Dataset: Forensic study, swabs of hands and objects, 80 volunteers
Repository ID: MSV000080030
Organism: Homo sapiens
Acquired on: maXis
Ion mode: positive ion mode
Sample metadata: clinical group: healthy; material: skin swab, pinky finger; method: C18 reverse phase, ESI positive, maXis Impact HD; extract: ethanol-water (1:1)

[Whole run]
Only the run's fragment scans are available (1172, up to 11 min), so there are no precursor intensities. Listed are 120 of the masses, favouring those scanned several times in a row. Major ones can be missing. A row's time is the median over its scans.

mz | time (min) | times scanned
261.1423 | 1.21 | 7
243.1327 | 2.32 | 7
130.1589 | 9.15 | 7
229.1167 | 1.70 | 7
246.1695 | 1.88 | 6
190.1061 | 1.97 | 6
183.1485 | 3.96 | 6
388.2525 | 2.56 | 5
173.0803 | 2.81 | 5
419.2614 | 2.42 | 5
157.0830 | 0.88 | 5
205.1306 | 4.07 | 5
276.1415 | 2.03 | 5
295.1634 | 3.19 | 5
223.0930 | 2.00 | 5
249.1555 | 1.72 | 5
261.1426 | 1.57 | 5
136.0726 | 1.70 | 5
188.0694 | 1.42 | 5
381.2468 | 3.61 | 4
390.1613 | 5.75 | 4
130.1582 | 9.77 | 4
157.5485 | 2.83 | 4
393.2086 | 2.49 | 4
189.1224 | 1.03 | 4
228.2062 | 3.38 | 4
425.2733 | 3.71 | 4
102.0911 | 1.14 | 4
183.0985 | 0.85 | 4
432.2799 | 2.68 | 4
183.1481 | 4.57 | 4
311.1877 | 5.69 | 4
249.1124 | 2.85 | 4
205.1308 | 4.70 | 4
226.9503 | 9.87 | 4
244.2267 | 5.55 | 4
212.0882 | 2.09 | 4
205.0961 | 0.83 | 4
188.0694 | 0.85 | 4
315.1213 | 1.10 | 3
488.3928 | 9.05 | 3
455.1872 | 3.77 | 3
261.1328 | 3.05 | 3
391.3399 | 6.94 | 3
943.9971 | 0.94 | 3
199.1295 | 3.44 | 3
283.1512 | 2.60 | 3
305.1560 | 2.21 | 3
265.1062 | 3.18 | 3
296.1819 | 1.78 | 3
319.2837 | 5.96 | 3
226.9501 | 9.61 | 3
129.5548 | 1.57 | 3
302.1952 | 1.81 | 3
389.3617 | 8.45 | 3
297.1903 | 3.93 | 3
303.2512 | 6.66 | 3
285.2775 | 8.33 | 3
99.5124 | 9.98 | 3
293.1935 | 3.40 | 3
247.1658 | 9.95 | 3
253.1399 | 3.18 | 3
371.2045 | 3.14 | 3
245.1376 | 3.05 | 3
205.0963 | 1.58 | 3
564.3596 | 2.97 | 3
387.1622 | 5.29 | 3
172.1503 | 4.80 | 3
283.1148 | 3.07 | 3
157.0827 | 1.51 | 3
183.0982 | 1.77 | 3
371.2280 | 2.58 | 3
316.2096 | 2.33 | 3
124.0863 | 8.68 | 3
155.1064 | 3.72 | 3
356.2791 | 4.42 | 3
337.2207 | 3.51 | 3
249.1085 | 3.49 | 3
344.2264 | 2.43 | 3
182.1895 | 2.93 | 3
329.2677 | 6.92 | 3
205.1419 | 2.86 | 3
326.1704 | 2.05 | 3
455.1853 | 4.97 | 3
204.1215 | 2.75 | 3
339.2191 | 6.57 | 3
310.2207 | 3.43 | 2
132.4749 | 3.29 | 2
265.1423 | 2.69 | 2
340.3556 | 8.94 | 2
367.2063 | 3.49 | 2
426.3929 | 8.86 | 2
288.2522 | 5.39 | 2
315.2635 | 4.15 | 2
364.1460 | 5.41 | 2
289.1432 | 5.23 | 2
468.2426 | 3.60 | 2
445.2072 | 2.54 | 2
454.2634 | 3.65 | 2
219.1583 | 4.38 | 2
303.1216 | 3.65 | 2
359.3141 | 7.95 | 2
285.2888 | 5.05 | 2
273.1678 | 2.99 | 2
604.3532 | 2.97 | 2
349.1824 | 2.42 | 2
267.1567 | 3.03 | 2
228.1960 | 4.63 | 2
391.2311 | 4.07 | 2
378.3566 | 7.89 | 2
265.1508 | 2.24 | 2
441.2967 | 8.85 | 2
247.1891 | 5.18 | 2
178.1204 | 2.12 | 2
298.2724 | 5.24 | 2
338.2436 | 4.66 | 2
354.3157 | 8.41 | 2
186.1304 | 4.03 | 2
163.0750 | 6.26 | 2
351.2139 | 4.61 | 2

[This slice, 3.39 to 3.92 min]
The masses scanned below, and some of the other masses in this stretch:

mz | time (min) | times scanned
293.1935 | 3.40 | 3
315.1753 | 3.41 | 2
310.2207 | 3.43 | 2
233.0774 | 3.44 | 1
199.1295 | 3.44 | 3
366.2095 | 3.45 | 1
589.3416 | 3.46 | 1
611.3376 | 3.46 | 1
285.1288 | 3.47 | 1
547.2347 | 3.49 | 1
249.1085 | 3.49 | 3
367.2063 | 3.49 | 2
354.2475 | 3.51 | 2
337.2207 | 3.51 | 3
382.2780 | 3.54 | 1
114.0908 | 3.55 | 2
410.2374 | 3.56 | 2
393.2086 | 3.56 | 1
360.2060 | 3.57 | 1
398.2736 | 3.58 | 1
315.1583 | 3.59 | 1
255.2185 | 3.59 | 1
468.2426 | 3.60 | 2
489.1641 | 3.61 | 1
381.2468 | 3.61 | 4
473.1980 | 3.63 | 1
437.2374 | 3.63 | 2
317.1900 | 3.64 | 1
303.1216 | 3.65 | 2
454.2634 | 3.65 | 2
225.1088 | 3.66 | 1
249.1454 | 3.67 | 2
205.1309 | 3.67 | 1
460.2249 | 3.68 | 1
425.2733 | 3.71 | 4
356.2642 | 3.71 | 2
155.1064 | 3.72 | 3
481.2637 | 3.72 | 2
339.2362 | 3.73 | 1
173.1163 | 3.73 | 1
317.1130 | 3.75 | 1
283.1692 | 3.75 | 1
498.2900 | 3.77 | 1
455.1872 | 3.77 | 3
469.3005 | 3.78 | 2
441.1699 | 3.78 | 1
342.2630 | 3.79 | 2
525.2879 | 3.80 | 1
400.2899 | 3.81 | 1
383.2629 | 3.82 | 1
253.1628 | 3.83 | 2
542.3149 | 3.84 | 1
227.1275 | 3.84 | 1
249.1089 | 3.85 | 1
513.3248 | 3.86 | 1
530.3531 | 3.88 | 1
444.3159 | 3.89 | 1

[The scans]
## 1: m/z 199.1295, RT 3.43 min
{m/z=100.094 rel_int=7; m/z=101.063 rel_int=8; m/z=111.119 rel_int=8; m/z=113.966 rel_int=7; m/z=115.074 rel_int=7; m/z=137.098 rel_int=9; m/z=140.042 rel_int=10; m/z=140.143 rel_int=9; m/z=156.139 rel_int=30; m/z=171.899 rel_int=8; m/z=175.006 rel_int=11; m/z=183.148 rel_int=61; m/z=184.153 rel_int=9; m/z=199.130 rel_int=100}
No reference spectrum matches. No formula scored well.

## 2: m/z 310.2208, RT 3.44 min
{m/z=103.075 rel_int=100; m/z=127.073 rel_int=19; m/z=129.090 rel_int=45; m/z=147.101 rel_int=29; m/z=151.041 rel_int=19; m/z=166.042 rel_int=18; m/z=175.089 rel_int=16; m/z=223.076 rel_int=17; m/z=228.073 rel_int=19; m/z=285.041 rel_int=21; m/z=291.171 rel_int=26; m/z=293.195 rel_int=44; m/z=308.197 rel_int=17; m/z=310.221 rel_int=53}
Ion formula probably C14H32NO6+. This scan alone may not settle the call. Much of the strong signal is not assigned to this ion.

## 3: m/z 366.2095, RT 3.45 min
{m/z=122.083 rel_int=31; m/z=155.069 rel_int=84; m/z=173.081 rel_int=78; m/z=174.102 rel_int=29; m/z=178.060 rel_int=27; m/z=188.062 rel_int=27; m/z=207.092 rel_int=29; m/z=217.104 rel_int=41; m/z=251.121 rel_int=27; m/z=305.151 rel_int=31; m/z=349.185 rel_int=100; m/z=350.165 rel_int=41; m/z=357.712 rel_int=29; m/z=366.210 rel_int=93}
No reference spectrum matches. No formula scored well. Neutral losses: NH3 to 349.185.

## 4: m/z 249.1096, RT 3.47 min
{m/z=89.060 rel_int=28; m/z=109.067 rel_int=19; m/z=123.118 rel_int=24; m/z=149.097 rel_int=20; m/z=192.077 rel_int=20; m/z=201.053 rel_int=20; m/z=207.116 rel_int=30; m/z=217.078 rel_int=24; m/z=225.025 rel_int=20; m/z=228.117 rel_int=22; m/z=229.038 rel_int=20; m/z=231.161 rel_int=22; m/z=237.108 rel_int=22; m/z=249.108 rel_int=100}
Ion formula probably C12H18NaO4+. Another ion of the same compound would help confirm this.

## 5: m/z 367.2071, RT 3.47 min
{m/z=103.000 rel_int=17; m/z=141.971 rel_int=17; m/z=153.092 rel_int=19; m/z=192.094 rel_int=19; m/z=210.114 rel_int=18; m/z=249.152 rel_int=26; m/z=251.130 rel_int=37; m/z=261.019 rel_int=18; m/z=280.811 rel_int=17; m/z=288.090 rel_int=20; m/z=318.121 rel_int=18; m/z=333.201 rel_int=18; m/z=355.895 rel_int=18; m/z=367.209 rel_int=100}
Ion formula probably C18H32NaO6+. Another ion of the same compound would help confirm this. Much of the strong signal is not assigned to this ion.

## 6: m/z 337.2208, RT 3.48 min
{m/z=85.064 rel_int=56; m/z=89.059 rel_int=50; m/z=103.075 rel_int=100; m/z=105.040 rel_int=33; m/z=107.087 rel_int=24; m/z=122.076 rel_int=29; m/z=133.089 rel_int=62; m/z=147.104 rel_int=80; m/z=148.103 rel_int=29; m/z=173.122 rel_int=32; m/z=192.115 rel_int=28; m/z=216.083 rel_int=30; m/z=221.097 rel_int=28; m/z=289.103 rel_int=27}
Ion formula probably C16H33O7+. This scan alone may not settle the call. Much of the strong signal is not assigned to this ion.

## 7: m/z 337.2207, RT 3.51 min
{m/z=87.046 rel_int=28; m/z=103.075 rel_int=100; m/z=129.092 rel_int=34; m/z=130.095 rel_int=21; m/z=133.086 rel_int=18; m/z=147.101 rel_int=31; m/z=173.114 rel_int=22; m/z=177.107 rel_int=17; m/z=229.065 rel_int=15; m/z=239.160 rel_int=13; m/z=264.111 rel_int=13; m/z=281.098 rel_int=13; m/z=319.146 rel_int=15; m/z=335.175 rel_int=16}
Ion C16H33O7+, likely [M+H]+ of C16H32O7; structure open. Much of the strong signal is not assigned to this ion.

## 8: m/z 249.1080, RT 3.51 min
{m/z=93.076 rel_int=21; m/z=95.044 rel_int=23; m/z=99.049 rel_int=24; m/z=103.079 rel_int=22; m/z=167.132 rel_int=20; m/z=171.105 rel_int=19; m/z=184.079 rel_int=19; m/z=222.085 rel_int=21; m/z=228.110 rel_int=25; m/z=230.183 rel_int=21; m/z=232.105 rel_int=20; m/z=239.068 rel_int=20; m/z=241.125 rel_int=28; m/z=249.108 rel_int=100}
Ion formula probably C12H18NaO4+. Another ion of the same compound would help confirm this. Much of the strong signal is not assigned to this ion.

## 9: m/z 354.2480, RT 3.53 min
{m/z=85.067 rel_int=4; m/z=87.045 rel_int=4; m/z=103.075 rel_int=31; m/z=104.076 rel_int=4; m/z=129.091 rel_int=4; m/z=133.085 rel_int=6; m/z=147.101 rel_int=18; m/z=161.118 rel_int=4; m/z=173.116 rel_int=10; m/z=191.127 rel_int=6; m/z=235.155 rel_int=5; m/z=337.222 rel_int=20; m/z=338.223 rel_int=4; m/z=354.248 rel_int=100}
Elutes with scan 7, and the two masses fit one molecule, C16H32O7, as [M+H]+ there and [M+NH4]+ here. That would make the ion C16H36NO7+.
Fragment ions:
  m/z 354.248 C16H36NO7+ (precursor)
  m/z 337.222 C16H33O7+
  m/z 235.155 C11H23O5+
  m/z 191.127 C9H19O4+
  m/z 173.116 C9H17O3+
  m/z 161.118 C11H15N+•
  m/z 147.101 C7H15O3+
  m/z 133.085 C6H13O3+
  m/z 129.091 C7H13O2+
  m/z 103.075 C5H11O2+
  m/z 87.045 C4H7O2+

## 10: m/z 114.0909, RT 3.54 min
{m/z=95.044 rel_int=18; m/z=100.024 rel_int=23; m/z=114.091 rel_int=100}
Ion formula probably C6H12NO+. This scan alone may not settle the call.

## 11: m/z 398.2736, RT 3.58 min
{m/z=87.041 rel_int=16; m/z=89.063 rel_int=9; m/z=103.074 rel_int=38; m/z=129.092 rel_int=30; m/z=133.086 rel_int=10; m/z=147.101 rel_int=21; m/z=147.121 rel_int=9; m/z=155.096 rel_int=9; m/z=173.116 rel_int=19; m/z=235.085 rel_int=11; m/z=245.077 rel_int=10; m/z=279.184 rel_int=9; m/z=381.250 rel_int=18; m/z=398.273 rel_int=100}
Ion formula probably C18H40NO8+.

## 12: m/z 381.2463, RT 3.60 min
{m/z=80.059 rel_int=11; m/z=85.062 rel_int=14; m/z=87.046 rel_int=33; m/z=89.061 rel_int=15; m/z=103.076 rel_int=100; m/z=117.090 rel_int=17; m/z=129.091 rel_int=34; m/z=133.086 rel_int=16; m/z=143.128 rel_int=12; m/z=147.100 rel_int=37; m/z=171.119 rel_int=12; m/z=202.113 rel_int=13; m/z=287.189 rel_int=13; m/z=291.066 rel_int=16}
Ion formula probably C18H37O8+. Much of the strong signal is not assigned to this ion.

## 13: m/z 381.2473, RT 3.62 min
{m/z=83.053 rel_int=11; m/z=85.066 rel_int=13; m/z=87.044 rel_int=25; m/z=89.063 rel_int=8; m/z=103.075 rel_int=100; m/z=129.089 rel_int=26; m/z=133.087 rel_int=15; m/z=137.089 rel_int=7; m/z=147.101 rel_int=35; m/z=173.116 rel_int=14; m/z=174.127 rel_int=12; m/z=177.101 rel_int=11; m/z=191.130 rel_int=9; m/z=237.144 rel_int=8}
Ion formula probably C18H37O8+. (p = 0.80).
Fragment ions:
  m/z 173.116 C9H17O3+
  m/z 147.101 C7H15O3+
  m/z 133.087 C6H13O3+
  m/z 103.075 C5H11O2+
  m/z 87.044 C4H7O2+

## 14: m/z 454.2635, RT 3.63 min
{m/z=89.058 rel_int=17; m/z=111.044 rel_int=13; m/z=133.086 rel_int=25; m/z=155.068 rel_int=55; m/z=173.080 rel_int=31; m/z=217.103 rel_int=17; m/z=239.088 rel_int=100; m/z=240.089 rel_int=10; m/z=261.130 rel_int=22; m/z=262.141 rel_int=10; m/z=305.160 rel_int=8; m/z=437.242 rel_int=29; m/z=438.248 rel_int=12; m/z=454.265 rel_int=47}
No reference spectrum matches. No formula scored well. Low-mass fragments fit 133.086 C6H13O3+, 111.044 C6H7O2+. Possible markers: 133.086 (polyethylene glycol unit).

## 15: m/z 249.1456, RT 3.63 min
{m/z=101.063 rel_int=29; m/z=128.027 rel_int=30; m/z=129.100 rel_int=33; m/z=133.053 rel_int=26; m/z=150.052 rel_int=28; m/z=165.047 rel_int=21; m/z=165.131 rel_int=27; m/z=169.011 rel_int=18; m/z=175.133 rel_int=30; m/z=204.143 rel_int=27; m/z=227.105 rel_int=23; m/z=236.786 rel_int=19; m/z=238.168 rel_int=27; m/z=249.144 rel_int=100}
Ion formula probably C13H22NaO3+. This scan alone may not settle the call. Much of the strong signal is not assigned to this ion.

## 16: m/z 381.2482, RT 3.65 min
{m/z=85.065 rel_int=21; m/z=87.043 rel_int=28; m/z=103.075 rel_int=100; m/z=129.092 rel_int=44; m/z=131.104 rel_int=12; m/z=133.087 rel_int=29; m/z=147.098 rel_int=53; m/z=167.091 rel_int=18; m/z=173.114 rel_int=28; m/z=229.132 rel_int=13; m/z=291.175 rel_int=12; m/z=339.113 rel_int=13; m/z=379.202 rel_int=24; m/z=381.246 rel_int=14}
Ion formula probably C18H37O8+. This scan alone may not settle the call.

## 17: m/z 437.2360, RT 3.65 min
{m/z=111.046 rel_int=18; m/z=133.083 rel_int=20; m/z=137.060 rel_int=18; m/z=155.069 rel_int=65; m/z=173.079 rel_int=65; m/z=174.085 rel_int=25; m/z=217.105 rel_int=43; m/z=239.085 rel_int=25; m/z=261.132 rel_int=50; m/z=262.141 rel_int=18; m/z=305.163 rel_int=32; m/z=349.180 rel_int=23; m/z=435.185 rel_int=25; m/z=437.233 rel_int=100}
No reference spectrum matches. No formula scored well.

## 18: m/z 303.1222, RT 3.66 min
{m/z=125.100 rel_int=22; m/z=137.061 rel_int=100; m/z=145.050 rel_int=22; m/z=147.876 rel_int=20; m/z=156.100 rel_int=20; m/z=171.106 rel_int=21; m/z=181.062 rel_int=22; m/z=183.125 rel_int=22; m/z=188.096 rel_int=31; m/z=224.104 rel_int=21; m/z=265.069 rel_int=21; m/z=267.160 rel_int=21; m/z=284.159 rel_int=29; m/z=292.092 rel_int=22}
Ion formula probably C17H19O5+. Much of the strong signal is not assigned to this ion.

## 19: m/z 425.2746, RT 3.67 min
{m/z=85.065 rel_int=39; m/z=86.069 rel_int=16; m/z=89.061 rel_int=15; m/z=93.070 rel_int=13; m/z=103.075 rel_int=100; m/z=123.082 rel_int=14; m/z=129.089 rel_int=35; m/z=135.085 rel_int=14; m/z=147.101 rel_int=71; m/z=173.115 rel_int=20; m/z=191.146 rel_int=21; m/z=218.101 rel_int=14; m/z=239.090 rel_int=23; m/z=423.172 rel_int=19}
Ion formula C20H41O9+; adduct and structure open. This scan alone may not settle the call. Much of the strong signal is not assigned to this ion.

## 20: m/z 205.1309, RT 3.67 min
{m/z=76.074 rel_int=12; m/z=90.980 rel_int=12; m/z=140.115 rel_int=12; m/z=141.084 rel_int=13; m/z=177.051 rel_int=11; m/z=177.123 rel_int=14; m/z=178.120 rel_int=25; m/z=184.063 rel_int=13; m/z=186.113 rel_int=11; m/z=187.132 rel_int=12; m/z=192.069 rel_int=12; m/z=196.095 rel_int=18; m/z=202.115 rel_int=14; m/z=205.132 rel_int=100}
Ion formula probably C10H18N2NaO+. Another ion of the same compound would help confirm this.

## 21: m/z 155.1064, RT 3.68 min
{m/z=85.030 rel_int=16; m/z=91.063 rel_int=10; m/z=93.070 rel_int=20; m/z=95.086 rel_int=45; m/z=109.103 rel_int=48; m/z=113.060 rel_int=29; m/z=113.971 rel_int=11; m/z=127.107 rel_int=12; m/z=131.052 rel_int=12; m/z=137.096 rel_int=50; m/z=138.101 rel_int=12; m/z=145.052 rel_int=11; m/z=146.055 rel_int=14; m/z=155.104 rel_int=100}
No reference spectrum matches. No formula scored well. Neutral losses: H2O to 137.096, C3H6 to 113.060, C2H4O2 to 95.086. Low-mass fragments fit 95.086 C7H11+, 93.070 C7H9+.

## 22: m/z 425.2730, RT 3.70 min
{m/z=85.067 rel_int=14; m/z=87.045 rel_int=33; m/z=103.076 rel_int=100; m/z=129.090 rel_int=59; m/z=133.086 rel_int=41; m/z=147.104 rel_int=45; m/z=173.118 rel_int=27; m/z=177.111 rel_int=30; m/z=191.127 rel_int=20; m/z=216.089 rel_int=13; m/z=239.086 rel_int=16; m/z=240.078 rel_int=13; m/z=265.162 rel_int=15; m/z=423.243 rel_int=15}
Ion formula probably C20H41O9+. (p = 0.71).
Fragment ions:
  m/z 265.162 C12H25O6+
  m/z 191.127 C9H19O4+
  m/z 177.111 C8H17O4+
  m/z 133.086 C6H13O3+
  m/z 129.090 C7H13O2+
  m/z 103.076 C5H11O2+
Candidates for C20H40O9 [M+H]+, with the chance of each:
  CCC(C)C(=O)OCCOCCOCCOCCOCCOCCOCCOC, p=18%
  C=CCOCCOCCOCCOCCOCCOCCOCCOCCOC, p=6%
  C=COCCCOCCOCCOCCOCCOCCOCCOCCOC, p=5%
  COCCOCCOCCOCCOCCOCCOCCOC1CCCCO1, p=4%
  something else, p=67%

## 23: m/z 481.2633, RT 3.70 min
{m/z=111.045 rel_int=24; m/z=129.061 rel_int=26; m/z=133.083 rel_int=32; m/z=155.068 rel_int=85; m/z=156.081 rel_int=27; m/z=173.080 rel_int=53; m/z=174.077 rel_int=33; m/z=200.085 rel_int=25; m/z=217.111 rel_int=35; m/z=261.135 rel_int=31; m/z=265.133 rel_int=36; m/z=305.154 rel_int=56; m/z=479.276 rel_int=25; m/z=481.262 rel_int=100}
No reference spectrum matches. No formula scored well. Low-mass fragments fit 156.081 C11H10N+, 111.045 C6H7O2+.

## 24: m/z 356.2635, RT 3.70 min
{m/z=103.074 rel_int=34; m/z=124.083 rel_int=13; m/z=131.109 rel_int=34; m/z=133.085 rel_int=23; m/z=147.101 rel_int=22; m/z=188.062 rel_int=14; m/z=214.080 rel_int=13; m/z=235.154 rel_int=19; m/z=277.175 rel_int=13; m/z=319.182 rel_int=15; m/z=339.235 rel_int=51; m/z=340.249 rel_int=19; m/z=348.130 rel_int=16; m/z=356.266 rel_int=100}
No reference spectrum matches. No formula scored well.

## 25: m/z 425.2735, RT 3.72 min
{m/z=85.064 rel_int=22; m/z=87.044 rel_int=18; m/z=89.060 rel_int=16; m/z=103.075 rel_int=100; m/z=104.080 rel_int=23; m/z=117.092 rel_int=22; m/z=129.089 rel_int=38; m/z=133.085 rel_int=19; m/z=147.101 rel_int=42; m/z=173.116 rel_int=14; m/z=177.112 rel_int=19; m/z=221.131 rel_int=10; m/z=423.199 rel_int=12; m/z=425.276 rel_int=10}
Ion C20H41O9+, likely [M+H]+ of C20H40O9; structure open. (p = 0.86).
Fragment ions:
  m/z 425.276 C20H41O9+ (precursor)
  m/z 221.131 C17H17+
  m/z 177.112 C8H17O4+
  m/z 173.116 C9H17O3+
  m/z 147.101 C7H15O3+
  m/z 133.085 C6H13O3+
  m/z 103.075 C5H11O2+
  m/z 89.060 C4H9O2+
  m/z 87.044 C4H7O2+
  m/z 85.064 C5H9O+
Candidates for C20H40O9 [M+H]+, with the chance of each:
  C=CCOCCOCCOCCOCCOCCOCCOCCOCCOC, p=47%
  C=C(C)OCCOCCOCCOCCOCCOCCOCCOCCOC (in silico), p=3%
  something else, p=50%

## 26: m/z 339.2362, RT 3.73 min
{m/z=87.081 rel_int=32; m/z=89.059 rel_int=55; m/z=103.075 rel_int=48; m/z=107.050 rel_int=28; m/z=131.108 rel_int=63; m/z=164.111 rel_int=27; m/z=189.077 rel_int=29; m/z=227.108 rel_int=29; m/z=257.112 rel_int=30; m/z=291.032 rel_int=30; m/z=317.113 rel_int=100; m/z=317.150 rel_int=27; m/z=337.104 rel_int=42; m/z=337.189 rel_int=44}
Ion formula probably C16H35O7+. The call may need more than this one scan. Much of the strong signal is not assigned to this ion.

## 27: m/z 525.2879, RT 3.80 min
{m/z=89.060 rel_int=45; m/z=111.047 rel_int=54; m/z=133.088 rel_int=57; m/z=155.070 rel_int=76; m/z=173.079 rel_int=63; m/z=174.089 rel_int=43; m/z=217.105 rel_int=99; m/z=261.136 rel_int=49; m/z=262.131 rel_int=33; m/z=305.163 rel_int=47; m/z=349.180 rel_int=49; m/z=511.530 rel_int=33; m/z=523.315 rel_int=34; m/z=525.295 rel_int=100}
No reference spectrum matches. No formula scored well. Low-mass fragments fit 89.060 C4H9O2+. Possible markers: 89.060 (polyethylene glycol unit).

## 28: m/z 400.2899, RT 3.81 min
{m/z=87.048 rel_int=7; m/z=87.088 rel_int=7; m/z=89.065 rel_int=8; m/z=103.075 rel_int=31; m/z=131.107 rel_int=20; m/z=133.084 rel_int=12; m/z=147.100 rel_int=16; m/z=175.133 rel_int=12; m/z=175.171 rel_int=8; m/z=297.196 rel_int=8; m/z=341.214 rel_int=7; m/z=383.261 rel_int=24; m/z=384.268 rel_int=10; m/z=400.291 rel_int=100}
Ion formula probably C18H42NO8+. Another ion of the same compound would help confirm this.

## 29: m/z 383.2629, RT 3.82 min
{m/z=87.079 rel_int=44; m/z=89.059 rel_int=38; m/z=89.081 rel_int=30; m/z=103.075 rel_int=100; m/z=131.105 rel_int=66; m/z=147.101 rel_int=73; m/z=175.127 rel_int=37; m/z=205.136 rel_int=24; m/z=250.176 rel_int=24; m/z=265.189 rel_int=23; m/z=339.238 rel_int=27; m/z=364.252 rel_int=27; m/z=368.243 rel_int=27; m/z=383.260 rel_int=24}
Ion C18H39O8+, likely [M+H]+ of C18H38O8; structure open. Much of the strong signal is not assigned to this ion.

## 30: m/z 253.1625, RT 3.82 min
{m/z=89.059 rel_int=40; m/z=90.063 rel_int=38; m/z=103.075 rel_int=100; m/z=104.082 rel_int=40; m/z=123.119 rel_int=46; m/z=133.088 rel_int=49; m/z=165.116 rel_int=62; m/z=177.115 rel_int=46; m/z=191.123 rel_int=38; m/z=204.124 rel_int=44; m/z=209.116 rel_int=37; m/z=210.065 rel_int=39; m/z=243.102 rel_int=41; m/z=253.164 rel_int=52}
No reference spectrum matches. No formula scored well. Low-mass fragments fit 104.082 C3H10N3O+, 89.059 C4H9O2+. Possible markers: 89.059 (polyethylene glycol unit).

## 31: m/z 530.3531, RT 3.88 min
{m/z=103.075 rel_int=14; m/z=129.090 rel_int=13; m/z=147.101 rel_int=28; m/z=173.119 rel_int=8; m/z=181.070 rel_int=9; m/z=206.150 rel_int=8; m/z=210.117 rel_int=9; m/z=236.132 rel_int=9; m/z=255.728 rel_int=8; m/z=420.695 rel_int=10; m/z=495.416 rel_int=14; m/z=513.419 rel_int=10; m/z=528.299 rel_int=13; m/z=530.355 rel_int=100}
Ion formula probably C24H52NO11+. Another ion of the same compound would help confirm this.

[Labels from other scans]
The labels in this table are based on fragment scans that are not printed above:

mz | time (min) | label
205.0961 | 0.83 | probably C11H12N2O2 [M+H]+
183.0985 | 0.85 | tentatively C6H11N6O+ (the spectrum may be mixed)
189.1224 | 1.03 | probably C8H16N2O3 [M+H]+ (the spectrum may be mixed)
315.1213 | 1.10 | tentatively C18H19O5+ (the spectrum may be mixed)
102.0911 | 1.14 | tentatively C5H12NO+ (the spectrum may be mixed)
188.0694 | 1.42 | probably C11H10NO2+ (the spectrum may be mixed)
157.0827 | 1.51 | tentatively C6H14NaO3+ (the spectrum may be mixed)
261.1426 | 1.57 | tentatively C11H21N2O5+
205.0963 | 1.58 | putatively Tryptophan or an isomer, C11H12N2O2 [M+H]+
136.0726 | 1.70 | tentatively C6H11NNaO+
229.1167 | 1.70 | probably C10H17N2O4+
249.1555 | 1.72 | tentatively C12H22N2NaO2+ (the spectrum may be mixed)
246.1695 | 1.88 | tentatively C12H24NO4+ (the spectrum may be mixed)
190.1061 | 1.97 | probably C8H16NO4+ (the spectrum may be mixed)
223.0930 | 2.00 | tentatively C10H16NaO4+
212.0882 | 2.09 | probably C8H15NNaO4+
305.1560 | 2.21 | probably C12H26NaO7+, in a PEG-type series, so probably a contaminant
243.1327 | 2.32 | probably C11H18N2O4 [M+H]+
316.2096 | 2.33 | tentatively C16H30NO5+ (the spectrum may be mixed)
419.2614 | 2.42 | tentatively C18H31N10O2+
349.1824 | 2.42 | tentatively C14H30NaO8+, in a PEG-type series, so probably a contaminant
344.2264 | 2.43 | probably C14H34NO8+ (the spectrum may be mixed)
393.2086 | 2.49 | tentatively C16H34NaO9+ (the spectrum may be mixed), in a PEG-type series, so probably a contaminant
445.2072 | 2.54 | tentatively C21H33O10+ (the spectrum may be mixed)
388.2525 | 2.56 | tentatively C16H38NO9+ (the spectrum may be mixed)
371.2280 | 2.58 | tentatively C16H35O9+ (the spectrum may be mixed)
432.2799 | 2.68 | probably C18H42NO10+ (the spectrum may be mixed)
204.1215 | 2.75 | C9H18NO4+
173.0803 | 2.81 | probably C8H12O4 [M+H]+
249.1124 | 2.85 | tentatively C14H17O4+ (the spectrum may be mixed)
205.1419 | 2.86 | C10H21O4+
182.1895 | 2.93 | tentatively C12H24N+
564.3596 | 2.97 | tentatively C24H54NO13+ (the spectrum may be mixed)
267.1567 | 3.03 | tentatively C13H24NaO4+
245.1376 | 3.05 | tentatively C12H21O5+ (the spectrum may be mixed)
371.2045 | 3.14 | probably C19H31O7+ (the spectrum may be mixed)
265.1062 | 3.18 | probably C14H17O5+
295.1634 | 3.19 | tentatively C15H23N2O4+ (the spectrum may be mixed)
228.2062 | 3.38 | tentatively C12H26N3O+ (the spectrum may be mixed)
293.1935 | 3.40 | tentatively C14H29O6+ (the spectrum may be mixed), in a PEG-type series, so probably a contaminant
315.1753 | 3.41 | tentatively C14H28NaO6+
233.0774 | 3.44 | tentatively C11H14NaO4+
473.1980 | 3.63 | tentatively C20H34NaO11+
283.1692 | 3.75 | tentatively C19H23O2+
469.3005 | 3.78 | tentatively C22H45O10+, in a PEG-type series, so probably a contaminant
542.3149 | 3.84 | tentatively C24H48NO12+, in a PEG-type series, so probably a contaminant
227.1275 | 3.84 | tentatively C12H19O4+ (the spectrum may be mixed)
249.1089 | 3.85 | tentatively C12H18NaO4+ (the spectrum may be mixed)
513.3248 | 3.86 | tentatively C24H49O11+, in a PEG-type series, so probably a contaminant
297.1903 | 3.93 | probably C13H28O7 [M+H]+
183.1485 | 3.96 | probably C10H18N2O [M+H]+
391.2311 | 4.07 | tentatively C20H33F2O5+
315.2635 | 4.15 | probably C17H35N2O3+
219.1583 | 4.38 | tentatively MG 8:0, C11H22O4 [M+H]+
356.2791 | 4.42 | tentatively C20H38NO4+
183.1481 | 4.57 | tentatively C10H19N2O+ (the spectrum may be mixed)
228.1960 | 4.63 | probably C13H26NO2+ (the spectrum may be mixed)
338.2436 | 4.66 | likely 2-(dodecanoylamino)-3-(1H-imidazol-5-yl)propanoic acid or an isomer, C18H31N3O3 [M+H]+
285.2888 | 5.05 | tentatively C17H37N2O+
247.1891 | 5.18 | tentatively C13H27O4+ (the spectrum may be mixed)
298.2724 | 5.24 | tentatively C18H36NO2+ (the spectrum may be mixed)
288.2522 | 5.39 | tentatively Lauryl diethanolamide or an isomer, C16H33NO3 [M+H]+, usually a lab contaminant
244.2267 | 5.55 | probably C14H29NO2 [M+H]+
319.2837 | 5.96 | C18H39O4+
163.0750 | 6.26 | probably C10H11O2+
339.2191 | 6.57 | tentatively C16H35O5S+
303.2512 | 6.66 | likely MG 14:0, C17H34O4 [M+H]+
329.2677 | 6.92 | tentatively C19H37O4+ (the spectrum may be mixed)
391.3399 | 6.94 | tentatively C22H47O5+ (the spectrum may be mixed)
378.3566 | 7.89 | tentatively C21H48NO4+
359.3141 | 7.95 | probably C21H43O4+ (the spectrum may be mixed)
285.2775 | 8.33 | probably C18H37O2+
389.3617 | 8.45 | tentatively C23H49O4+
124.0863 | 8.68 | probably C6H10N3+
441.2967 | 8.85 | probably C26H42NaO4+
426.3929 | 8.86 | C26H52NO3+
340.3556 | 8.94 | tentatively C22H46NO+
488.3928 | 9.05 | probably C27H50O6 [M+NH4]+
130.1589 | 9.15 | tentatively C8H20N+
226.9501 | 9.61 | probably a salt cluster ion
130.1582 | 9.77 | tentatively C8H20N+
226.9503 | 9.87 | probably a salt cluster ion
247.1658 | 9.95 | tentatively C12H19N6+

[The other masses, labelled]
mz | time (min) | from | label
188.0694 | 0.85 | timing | probably [M+H-NH3]+ of the molecule that gives 205.0961 (C11H12N2O2)
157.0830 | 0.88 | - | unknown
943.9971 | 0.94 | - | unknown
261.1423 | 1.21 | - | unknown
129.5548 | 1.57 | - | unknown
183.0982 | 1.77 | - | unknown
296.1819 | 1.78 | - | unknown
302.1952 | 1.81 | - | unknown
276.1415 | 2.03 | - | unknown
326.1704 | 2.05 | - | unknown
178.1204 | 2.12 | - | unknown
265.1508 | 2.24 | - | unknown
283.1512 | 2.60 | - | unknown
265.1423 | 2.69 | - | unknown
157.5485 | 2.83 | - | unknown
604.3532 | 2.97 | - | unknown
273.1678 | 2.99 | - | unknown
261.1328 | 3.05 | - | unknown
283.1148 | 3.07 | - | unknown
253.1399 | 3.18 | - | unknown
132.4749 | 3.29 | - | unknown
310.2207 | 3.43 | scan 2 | tentatively C14H32NO6+ (the spectrum may be mixed)
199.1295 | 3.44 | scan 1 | unknown
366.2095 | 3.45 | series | likely a PEG-type polymer or detergent, one of a series with steps of C2H4O
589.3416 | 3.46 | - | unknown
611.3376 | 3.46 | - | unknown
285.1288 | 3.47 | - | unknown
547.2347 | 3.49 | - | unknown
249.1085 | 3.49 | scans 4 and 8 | tentatively C12H18NaO4+
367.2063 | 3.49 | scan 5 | tentatively C18H32NaO6+ (the spectrum may be mixed)
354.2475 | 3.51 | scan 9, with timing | probably [M+NH4]+ of the molecule that gives 337.2207 (C16H32O7), in a PEG-type series, so probably a contaminant
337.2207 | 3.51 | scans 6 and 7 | probably C16H32O7 [M+H]+ (the spectrum may be mixed), in a PEG-type series, so probably a contaminant
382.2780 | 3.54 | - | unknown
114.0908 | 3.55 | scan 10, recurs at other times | tentatively C6H12NO+ (perhaps background, or a peak's tail)
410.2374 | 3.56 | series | likely a PEG-type polymer or detergent, one of a series with steps of C2H4O
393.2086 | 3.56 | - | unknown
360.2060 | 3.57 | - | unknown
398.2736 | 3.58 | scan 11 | tentatively C18H40NO8+
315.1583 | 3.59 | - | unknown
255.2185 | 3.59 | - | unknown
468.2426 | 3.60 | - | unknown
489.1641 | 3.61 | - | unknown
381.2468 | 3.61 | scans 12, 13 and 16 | tentatively C18H37O8+ (the spectrum may be mixed), in a PEG-type series, so probably a contaminant
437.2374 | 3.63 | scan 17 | unknown
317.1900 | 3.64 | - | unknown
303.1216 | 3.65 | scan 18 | tentatively C17H19O5+ (the spectrum may be mixed)
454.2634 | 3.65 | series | likely a PEG-type polymer or detergent, one of a series with steps of C2H4O
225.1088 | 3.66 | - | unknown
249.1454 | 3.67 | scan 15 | tentatively C13H22NaO3+ (the spectrum may be mixed)
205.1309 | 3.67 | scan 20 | tentatively C10H18N2NaO+
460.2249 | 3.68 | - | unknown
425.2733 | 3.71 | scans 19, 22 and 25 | probably C20H40O9 [M+H]+, in a PEG-type series, so probably a contaminant
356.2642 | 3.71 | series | likely a PEG-type polymer or detergent, one of a series with steps of C2H4O
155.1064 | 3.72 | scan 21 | unknown
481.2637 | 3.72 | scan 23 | unknown
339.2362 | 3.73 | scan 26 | tentatively C16H35O7+ (the spectrum may be mixed)
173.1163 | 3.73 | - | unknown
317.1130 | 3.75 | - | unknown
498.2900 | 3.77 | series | likely a PEG-type polymer or detergent, one of a series with steps of C2H4O
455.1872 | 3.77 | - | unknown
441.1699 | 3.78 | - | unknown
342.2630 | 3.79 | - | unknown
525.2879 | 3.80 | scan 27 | unknown
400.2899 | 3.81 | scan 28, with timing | probably [M+NH4]+ of the molecule that gives 383.2629 (C18H38O8)
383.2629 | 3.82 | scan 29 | probably C18H38O8 [M+H]+ (the spectrum may be mixed)
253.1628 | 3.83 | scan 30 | unknown
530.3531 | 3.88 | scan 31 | tentatively C24H52NO11+
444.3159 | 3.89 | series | likely a PEG-type polymer or detergent, one of a series with steps of C2H4O
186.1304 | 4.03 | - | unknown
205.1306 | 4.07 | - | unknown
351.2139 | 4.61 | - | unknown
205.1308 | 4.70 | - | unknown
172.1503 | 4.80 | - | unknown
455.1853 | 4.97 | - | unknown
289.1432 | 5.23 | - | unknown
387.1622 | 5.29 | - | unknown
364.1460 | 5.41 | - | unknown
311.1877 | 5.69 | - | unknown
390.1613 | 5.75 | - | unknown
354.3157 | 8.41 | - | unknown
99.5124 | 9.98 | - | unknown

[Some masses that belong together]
- At 0.83 min, 2 masses probably come from one molecule, C11H12N2O2: 205.0961 [M+H]+ and 188.0694 [M+H-NH3]+.
- At 3.51 min, 2 masses probably come from one molecule, C16H32O7, in a PEG-type series, so probably a contaminant: 337.2207 [M+H]+ and 354.2475 [M+NH4]+.
- At 3.82 min, 2 masses probably come from one molecule, C18H38O8: 383.2629 [M+H]+ and 400.2899 [M+NH4]+.